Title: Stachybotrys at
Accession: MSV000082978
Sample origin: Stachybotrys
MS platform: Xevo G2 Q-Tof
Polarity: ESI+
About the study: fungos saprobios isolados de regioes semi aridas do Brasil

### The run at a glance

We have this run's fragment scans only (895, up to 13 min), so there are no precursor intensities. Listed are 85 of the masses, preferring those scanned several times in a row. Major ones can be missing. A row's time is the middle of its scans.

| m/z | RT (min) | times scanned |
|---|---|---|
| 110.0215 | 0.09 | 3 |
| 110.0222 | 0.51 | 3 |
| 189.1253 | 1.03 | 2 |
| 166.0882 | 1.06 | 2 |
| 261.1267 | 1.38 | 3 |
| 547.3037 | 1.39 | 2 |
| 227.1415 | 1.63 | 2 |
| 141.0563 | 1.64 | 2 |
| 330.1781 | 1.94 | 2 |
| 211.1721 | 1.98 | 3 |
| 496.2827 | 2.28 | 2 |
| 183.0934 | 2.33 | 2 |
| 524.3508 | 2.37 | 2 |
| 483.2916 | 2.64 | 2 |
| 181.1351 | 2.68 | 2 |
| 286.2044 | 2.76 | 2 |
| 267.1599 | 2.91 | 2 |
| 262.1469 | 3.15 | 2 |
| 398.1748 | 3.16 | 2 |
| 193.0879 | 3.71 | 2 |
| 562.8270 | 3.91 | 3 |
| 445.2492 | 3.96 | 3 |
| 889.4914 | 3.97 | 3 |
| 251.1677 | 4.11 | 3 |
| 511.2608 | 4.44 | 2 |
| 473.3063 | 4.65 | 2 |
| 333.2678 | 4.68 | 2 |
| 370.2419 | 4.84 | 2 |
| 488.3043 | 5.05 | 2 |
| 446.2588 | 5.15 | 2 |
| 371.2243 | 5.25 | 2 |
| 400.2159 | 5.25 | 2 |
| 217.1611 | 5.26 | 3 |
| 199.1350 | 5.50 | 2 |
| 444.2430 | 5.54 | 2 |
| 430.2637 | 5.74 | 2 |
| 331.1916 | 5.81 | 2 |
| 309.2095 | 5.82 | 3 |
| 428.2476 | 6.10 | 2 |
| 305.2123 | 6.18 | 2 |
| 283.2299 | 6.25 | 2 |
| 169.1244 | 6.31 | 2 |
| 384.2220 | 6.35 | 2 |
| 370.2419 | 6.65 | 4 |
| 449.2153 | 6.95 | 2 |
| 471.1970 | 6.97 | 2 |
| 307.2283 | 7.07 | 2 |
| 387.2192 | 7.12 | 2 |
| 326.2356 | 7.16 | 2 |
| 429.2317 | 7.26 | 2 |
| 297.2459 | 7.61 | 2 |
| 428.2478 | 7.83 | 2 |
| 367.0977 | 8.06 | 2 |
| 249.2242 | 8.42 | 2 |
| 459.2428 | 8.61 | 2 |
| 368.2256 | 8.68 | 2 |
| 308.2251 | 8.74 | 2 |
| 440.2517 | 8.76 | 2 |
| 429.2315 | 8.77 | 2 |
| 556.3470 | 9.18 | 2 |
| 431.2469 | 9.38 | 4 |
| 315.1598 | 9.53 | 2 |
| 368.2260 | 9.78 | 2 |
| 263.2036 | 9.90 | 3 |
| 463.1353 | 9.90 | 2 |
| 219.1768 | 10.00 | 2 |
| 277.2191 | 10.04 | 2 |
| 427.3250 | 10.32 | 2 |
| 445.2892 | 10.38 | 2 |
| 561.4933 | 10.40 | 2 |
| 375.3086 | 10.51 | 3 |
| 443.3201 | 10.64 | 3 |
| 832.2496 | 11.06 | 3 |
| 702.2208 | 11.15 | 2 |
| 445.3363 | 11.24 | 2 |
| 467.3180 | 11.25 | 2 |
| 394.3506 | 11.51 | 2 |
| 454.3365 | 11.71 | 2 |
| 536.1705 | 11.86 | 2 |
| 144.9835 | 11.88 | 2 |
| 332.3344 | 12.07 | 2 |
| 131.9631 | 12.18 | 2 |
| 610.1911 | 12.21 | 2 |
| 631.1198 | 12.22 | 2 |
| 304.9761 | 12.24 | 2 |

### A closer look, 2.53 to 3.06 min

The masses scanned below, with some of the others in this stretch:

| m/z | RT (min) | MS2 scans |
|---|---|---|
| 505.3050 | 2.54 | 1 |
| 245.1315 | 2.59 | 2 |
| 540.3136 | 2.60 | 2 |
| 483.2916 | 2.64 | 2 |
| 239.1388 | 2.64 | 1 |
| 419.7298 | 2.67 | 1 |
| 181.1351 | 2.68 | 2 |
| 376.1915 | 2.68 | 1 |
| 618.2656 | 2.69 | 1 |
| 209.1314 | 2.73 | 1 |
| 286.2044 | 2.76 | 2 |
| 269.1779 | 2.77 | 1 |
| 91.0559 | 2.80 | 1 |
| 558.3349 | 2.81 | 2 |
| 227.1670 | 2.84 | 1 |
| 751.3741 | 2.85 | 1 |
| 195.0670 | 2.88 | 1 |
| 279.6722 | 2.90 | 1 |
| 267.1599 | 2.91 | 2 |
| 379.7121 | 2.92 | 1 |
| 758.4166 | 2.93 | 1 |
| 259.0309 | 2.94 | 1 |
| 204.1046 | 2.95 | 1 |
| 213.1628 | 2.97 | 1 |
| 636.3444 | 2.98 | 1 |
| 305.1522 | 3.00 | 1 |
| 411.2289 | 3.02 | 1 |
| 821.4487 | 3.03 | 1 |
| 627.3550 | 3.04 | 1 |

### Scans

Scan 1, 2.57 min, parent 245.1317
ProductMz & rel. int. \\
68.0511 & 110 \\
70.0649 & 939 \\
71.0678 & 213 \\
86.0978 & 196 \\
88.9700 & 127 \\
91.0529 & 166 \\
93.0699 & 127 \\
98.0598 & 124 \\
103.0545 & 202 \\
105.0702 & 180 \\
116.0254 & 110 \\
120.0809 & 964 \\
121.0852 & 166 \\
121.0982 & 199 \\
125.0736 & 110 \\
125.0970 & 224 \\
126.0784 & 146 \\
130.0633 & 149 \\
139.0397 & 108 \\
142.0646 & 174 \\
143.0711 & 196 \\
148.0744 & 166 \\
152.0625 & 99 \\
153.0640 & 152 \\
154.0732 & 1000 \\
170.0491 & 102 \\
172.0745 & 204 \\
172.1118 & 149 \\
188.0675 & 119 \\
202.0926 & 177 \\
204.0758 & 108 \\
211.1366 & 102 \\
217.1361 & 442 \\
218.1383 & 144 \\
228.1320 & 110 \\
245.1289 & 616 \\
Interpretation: [M+H]+ of C14H16N2O2; a weak lead is cyclo(L-Phe-D-Pro), O=C1NC(Cc2ccccc2)C(=O)N2CCCC12 or something close to it.
Assigned peaks:
70.0649 C4H8N+ (loss of C10H9NO2)
93.0699 C7H9+ (loss of C7H8N2O2)
98.0598 C5H8NO+ (loss of C9H9NO)
103.0545 C8H7+ (loss of C6H10N2O2)
105.0702 C8H9+ (loss of C6H8N2O2)
120.0809 C8H10N+ (loss of C6H7NO2)
142.0646 C10H8N+ (loss of C4H9NO2)
148.0744 C9H10NO+ (loss of C5H7NO)
154.0732 C7H10N2O2+•
172.0745 C11H10NO+ (loss of C3H7NO)
172.1118 C12H14N+ (loss of C2H3NO2)
245.1289 C14H17N2O2+ (precursor)

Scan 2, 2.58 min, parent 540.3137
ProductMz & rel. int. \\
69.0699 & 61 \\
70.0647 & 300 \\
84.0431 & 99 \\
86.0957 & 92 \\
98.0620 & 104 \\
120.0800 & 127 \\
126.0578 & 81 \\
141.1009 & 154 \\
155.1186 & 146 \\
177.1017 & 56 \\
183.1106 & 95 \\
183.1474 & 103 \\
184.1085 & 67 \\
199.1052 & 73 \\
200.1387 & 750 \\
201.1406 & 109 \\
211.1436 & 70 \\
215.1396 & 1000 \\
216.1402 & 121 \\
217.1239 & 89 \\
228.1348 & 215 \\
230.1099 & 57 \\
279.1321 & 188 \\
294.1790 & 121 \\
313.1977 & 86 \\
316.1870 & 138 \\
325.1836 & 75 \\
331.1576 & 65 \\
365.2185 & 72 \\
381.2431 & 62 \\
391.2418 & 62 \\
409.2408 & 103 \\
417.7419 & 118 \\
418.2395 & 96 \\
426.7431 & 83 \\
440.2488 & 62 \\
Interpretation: Small ions: 155.1186 C8H15N2O+, 120.0800 C8H10N+, 86.0957 C5H12N+, 70.0647 C4H8N+, 69.0699 C5H9+. Often a marker: 70.0647 (proline immonium); isomers are possible.

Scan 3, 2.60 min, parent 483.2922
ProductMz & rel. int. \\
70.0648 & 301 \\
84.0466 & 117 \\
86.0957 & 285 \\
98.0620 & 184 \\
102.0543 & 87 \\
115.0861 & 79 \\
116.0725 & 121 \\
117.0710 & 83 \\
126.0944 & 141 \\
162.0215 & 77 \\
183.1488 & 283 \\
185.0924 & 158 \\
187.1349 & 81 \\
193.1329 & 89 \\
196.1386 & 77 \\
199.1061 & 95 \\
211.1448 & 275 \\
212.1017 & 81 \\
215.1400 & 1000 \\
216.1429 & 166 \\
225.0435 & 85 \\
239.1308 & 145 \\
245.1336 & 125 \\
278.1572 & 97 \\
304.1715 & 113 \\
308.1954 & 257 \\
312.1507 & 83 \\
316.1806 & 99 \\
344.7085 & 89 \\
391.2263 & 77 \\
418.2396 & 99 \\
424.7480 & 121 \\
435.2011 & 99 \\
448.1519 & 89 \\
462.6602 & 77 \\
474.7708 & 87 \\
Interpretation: Small ions: 115.0861 C5H11N2O+, 102.0543 C4H8NO2+, 86.0957 C5H12N+, 70.0648 C4H8N+. Often a marker: 86.0957 (leucine or isoleucine immonium), 70.0648 (proline immonium); isomers are possible.

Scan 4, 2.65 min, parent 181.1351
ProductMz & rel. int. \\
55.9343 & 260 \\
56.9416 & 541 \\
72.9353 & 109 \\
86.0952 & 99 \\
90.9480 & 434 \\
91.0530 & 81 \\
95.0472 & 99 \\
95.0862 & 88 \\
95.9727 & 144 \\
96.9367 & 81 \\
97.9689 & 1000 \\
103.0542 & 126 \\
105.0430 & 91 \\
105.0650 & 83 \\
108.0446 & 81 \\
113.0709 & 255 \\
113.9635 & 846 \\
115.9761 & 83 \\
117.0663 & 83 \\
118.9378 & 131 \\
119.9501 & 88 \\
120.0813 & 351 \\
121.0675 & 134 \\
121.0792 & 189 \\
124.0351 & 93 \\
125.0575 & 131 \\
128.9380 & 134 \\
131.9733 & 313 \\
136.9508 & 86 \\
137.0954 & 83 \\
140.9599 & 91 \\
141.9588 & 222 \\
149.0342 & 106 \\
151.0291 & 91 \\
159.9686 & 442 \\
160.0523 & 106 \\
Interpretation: Ion formula probably C10H17N2O+. Some main peaks are unassigned, so the spectrum may be mixed.

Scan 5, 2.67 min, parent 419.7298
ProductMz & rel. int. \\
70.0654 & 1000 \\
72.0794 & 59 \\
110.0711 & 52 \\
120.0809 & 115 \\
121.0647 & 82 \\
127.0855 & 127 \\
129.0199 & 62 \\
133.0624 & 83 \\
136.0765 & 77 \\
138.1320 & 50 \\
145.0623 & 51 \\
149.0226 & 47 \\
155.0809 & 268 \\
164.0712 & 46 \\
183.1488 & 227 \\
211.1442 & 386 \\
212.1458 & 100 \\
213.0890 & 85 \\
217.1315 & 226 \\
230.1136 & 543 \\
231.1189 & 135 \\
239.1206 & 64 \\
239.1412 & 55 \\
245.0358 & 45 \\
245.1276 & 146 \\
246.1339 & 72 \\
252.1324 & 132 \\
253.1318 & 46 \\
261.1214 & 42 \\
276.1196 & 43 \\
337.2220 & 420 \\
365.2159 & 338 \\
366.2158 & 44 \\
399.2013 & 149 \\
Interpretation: Small ions: 120.0809 C8H10N+, 70.0654 C4H8N+. Often a marker: 70.0654 (proline immonium); isomers are possible.

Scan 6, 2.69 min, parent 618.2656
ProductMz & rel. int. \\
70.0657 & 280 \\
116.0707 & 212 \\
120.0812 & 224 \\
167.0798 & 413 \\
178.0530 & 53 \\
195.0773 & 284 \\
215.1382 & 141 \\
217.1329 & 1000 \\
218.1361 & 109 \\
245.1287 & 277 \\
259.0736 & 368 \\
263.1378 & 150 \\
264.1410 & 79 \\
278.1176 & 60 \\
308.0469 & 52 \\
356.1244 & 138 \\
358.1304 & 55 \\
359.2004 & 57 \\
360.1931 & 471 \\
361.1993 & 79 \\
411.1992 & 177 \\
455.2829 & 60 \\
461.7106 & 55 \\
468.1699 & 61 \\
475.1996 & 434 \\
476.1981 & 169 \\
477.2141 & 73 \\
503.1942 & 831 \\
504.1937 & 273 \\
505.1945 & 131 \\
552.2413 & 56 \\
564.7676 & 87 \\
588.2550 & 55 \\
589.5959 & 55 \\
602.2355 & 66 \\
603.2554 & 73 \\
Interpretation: C29H40N5O8S+; most likely C29H39N5O8S as [M+H]+. No structure assigned. Class: Polypeptides.
Candidates for C29H39N5O8S [M+H]+, with the chance of each:
CS(=O)CCC(NC(=O)C1CCC(=O)N1)C(=O)N1CCCC1C(=O)NC(Cc1ccccc1)C(=O)N1CCCC1C(=O)O (in silico): 12%
other: 88%
Assigned peaks:
70.0657 C4H8N+
116.0707 C5H10NO2+
120.0812 C8H10N+
167.0798 C6H9N5O+•
178.0530 C6H12NO3S+
195.0773 C9H11N2O3+
215.1382 C10H19N2O3+
217.1329 C13H17N2O+
245.1287 C14H17N2O2+
263.1378 C14H19N2O3+
264.1410 C15H22NOS+
455.2829 C26H39N4OS+ (loss of C3HNO7)
504.1937 C28H30N3O4S+
552.2413 C28H34N5O7+

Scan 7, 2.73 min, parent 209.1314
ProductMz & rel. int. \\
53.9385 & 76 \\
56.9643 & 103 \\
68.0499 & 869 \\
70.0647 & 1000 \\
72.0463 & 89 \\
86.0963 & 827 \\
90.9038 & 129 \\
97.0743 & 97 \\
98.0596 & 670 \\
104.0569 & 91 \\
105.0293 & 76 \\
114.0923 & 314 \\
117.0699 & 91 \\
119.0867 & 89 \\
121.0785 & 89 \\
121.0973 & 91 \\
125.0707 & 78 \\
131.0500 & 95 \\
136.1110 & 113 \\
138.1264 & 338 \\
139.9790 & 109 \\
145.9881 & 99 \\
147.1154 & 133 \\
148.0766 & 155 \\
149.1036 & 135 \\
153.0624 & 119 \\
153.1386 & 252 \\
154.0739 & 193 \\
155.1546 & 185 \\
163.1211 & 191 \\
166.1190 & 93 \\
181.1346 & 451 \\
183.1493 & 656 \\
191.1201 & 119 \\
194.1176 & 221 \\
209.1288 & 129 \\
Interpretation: The ion is C11H17N2O2+.
Assigned peaks:
68.0499 C4H6N+ (loss of C7H11NO2)
70.0647 C4H8N+ (loss of C7H9NO2)
86.0963 C5H12N+ (loss of C6H5NO2)
98.0596 C5H8NO+ (loss of C6H9NO)
117.0699 C9H9+ (loss of C2H8N2O2)
121.0973 C4H13N2O2+ (loss of C7H4)
125.0707 C6H9N2O+ (loss of C5H8O)
136.1110 C9H14N+ (loss of C2H3NO2)
138.1264 C9H16N+ (loss of C2HNO2)
153.1386 C9H17N2+ (loss of C2O2)
154.0739 C7H10N2O2+•
209.1288 C11H17N2O2+ (precursor)

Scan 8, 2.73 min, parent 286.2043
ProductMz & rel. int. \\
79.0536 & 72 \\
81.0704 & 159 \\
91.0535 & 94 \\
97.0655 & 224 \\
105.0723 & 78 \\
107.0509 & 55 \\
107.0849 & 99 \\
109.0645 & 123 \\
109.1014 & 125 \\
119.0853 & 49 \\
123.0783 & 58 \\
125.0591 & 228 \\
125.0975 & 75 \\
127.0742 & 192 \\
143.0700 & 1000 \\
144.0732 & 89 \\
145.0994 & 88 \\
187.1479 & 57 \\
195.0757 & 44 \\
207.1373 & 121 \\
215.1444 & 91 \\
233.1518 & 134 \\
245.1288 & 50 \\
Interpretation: C15H28NO4+; most likely C15H24O4 as [M+NH4]+. No structure assigned.
Assigned peaks:
79.0536 C6H7+
81.0704 C6H9+
91.0535 C7H7+
97.0655 C6H9O+ (loss of C9H19NO3)
107.0849 C8H11+ (loss of C7H17NO4)
109.0645 C7H9O+ (loss of C8H19NO3)
109.1014 C8H13+ (loss of C7H15NO4)
119.0853 C9H11+
125.0591 C7H9O2+ (loss of C8H19NO2)
127.0742 C7H11O2+ (loss of C8H17NO2)
143.0700 C7H11O3+ (loss of C8H17NO)
187.1479 C14H19+
207.1373 C13H19O2+
233.1518 C15H21O2+ (loss of 2 H2O + NH3)

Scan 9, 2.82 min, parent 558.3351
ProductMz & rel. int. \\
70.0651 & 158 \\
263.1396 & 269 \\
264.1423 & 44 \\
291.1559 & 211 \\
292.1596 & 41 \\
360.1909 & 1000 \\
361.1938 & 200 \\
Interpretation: [M+H]+ of C29H43N5O6; probably CC(C)C(N)C(=O)NC(C(=O)N1CCCC1C(=O)N1CCCC1C(=O)NC(Cc1ccccc1)C(=O)O)C(C)C or a near isomer. Class: Polypeptides.
Assigned peaks:
70.0651 C4H8N+
263.1396 C14H19N2O3+
291.1559 C12H23N2O6+
360.1909 C19H26N3O4+ (loss of C10H18N2O2)

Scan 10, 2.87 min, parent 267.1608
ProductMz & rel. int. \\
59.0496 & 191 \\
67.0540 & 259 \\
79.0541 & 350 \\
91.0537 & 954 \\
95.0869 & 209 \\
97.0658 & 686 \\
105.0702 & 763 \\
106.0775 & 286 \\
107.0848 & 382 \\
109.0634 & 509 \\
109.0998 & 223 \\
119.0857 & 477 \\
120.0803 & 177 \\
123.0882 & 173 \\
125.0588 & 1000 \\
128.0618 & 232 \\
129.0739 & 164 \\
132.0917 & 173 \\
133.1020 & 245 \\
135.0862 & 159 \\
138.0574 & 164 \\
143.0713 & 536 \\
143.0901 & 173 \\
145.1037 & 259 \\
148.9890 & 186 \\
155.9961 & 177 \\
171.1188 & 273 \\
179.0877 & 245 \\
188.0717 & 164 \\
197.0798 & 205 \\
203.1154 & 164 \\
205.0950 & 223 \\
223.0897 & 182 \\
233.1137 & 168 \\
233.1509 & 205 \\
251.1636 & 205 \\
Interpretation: Small ions: 133.1020 C10H13+, 120.0803 C8H10N+, 119.0857 C9H11+, 107.0848 C8H11+, 105.0702 C8H9+, 91.0537 C7H7+, 79.0541 C6H7+, 67.0540 C5H7+, 59.0496 C3H7O+. Often a marker: 120.0803 (phenylalanine immonium), 91.0537 (benzyl or tropylium); isomers are possible. Tentative formulas, best first: C15H23O4+, score 0.47.

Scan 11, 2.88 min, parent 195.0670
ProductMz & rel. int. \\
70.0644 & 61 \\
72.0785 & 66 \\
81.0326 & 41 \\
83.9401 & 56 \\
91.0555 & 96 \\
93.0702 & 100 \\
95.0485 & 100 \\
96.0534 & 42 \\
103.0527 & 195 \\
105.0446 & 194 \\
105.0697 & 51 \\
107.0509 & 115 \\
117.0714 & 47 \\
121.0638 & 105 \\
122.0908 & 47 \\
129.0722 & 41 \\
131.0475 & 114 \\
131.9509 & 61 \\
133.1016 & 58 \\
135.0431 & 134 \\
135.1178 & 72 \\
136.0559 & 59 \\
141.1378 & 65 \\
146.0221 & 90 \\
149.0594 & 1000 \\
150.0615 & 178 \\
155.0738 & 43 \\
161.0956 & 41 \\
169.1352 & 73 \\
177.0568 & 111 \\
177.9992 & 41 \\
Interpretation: C10H11O4+; most likely C10H10O4 as [M+H]+. No structure assigned.
Assigned peaks:
81.0326 C5H5O+ (loss of C5H6O3)
93.0702 C7H9+ (loss of C3H2O4)
95.0485 C6H7O+ (loss of C4H4O3)
105.0697 C8H9+ (loss of C2H2O4)
121.0638 C8H9O+ (loss of C2H2O3)
135.0431 C8H7O2+ (loss of C2H4O2)
149.0594 C9H9O2+ (loss of CH2O2)

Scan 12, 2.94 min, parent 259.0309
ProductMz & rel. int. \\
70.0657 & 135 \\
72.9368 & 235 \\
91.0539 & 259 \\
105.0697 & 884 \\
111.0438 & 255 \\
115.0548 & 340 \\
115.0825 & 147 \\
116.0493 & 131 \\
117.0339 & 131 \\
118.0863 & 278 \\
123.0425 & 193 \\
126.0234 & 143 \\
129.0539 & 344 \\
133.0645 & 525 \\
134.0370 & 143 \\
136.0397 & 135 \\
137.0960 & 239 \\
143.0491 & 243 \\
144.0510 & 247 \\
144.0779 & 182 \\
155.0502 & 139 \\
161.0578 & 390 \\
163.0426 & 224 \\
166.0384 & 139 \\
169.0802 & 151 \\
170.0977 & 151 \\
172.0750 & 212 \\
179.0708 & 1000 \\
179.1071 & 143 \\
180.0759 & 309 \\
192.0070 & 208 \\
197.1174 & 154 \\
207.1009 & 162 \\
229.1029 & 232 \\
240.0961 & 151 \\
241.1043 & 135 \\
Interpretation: Mass differences fit SO3 to 179.0708.

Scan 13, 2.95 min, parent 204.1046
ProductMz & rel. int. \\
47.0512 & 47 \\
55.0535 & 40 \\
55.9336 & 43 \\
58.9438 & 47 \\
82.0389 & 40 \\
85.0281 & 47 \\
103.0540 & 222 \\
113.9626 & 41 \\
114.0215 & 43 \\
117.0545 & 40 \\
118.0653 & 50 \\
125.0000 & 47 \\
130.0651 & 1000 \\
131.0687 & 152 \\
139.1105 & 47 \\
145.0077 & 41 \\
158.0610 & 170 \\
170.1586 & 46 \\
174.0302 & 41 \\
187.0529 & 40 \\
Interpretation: C12H14NO2+; most likely C12H13NO2 as [M+H]+. No structure assigned.
Assigned peaks:
55.0535 C4H7+ (loss of C8H7NO2)
85.0281 C4H5O2+ (loss of C8H9N)
103.0540 C8H7+ (loss of C4H7NO2)
118.0653 C8H8N+ (loss of C4H6O2)
130.0651 C9H8N+ (loss of C3H6O2)

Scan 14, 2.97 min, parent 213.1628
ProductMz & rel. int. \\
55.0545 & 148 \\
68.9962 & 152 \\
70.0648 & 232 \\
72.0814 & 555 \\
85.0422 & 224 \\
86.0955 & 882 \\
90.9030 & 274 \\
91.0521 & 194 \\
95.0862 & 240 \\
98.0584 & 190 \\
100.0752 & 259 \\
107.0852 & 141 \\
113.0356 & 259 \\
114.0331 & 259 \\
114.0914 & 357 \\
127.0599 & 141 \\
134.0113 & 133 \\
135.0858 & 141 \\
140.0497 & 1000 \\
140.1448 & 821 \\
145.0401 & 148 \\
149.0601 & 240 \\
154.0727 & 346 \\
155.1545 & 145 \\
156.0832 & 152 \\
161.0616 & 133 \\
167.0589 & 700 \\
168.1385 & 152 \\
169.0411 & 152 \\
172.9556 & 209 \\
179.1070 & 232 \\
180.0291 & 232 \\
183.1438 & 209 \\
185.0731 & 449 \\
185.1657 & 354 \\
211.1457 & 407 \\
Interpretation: Ion formula probably C11H21N2O2+.

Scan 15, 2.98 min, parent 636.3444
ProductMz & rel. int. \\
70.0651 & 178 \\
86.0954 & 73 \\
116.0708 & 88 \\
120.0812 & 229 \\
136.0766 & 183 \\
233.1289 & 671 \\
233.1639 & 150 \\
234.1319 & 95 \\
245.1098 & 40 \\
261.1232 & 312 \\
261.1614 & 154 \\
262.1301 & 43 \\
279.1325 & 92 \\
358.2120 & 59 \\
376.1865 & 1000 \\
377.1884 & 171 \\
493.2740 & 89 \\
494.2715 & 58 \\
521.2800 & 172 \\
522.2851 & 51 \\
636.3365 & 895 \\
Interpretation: C34H46N5O7+; most likely C34H45N5O7 as [M+H]+. No structure assigned.
Candidates for C34H45N5O7 [M+H]+, with the chance of each:
CC(C)CC(NC(=O)C(N)Cc1ccccc1)C(=O)N1CCCC1C(=O)NC(Cc1ccc(O)cc1)C(=O)N1CCCC1C(=O)O (in silico): 6%
CCC(C)C(NC(=O)C(N)Cc1ccccc1)C(=O)N1CCCC1C(=O)NC(Cc1ccc(O)cc1)C(=O)N1CCCC1C(=O)O (in silico): 5%
other: 89%
Assigned peaks:
70.0651 C4H8N+
86.0954 C5H12N+
116.0708 C5H10NO2+
120.0812 C8H10N+
233.1289 C13H17N2O2+
233.1639 C14H21N2O+
245.1098 C5H17N4O7+
261.1232 C14H17N2O3+
261.1614 C20H21+
262.1301 C12H16N5O2+
279.1325 C14H19N2O4+
358.2120 C20H28N3O3+
376.1865 C19H26N3O5+
636.3365 C34H46N5O7+ (precursor)

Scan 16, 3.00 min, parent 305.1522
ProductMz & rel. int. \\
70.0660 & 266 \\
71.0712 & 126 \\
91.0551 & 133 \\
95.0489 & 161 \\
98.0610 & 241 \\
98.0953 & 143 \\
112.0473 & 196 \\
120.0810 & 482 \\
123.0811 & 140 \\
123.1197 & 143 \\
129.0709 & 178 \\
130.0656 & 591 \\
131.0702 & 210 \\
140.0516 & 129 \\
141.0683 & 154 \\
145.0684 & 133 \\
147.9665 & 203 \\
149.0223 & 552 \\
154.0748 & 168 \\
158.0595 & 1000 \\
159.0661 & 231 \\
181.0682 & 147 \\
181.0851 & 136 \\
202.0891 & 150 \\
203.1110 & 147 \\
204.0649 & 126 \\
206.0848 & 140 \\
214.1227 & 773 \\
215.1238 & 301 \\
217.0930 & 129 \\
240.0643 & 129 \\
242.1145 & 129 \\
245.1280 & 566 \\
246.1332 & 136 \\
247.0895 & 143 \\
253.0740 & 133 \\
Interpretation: Ion formula probably C16H21N2O4+.
Assigned peaks:
70.0660 C4H8N+
91.0551 C7H7+
95.0489 C6H7O+
98.0610 C5H8NO+
98.0953 C6H12N+
120.0810 C8H10N+ (loss of C8H11NO4)
123.0811 C8H11O+ (loss of C8H10N2O3)
130.0656 C9H8N+ (loss of C7H13NO4)
149.0223 C8H5O3+ (loss of C8H16N2O)
158.0595 C10H8NO+ (loss of C6H13NO3)
181.0851 C10H13O3+ (loss of C6H8N2O)
204.0649 C11H10NO3+ (loss of C5H11NO)
206.0848 C14H10N2+•
214.1227 C14H16NO+ (loss of C2H5NO3)
245.1280 C14H17N2O2+ (loss of C2H4O2)

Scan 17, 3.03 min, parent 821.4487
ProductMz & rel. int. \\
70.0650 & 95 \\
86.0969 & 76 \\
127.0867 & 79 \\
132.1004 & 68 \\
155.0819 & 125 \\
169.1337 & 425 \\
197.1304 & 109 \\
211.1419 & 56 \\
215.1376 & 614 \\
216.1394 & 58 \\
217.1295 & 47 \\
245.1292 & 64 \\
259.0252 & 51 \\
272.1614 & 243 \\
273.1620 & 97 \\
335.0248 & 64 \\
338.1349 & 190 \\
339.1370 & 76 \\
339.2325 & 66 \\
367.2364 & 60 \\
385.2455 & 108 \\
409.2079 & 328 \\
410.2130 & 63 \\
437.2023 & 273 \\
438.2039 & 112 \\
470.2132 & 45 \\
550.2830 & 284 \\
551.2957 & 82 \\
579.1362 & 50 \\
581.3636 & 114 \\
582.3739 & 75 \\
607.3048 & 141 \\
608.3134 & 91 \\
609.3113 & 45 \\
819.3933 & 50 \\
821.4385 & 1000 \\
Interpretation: C38H61N8O12+; most likely C38H60N8O12 as [M+H]+. No structure assigned.
Candidates for C38H60N8O12 [M+H]+, with the chance of each:
CC(C)CC(NC(=O)C(NC(=O)C1CCCN1C(=O)C(CCC(=O)O)NC(=O)C1CCC(=O)N1)C(C)C)C(=O)NCC(=O)N1CCCC1C(=O)NC(C(=O)O)C(C)C (in silico): 20%
other: 80%
Assigned peaks:
70.0650 C4H8N+
86.0969 C5H12N+
127.0867 C6H11N2O+
155.0819 C7H11N2O2+
169.1337 C9H17N2O+
215.1376 C10H19N2O3+
217.1295 C8H17N4O3+
245.1292 C14H17N2O2+
821.4385 C38H61N8O12+ (precursor)

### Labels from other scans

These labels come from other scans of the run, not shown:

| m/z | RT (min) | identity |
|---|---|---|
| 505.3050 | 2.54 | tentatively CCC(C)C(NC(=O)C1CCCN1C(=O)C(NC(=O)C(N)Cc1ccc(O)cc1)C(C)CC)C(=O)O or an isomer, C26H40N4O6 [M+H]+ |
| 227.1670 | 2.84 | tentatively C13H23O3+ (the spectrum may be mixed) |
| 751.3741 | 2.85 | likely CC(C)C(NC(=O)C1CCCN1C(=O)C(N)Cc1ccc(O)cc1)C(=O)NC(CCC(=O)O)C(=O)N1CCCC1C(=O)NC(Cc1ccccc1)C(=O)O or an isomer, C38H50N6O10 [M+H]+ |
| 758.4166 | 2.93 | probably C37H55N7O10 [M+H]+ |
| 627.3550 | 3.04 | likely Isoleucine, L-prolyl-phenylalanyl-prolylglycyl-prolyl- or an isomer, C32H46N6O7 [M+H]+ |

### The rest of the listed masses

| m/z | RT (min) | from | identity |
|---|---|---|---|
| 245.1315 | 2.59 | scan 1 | tentatively cyclo(L-Phe-D-Pro) or an isomer, C14H16N2O2 [M+H]+ |
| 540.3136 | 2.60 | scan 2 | no label |
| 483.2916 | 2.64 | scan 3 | no label |
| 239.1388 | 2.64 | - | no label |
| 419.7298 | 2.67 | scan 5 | no label |
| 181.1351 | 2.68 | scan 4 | tentatively C10H17N2O+ (the spectrum may be mixed) |
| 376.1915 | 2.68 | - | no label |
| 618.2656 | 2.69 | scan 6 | probably C29H39N5O8S [M+H]+ |
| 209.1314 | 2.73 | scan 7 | C11H17N2O2+ |
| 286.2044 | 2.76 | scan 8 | probably C15H24O4 [M+NH4]+ |
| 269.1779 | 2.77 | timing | probably [M+H]+ of the molecule that gives 286.2044 (C15H24O4) |
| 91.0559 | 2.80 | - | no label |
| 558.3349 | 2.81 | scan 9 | likely CC(C)C(N)C(=O)NC(C(=O)N1CCCC1C(=O)N1CCCC1C(=O)NC(Cc1ccccc1)C(=O)O)C(C)C or an isomer, C29H43N5O6 [M+H]+ |
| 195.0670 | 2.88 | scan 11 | probably C10H10O4 [M+H]+ |
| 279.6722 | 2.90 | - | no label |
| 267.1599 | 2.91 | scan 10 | no label |
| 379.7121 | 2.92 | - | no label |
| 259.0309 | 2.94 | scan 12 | no label |
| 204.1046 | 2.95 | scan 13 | probably C12H13NO2 [M+H]+ |
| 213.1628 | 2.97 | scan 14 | tentatively C11H21N2O2+ |
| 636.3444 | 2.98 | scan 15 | probably C34H45N5O7 [M+H]+ |
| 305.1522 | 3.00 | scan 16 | tentatively C16H21N2O4+ |
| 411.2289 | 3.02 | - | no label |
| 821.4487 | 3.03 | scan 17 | probably C38H60N8O12 [M+H]+ |

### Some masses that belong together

- At 2.76 min, 2 masses probably come from one molecule, C15H24O4: 286.2044 [M+NH4]+ and 269.1779 [M+H]+.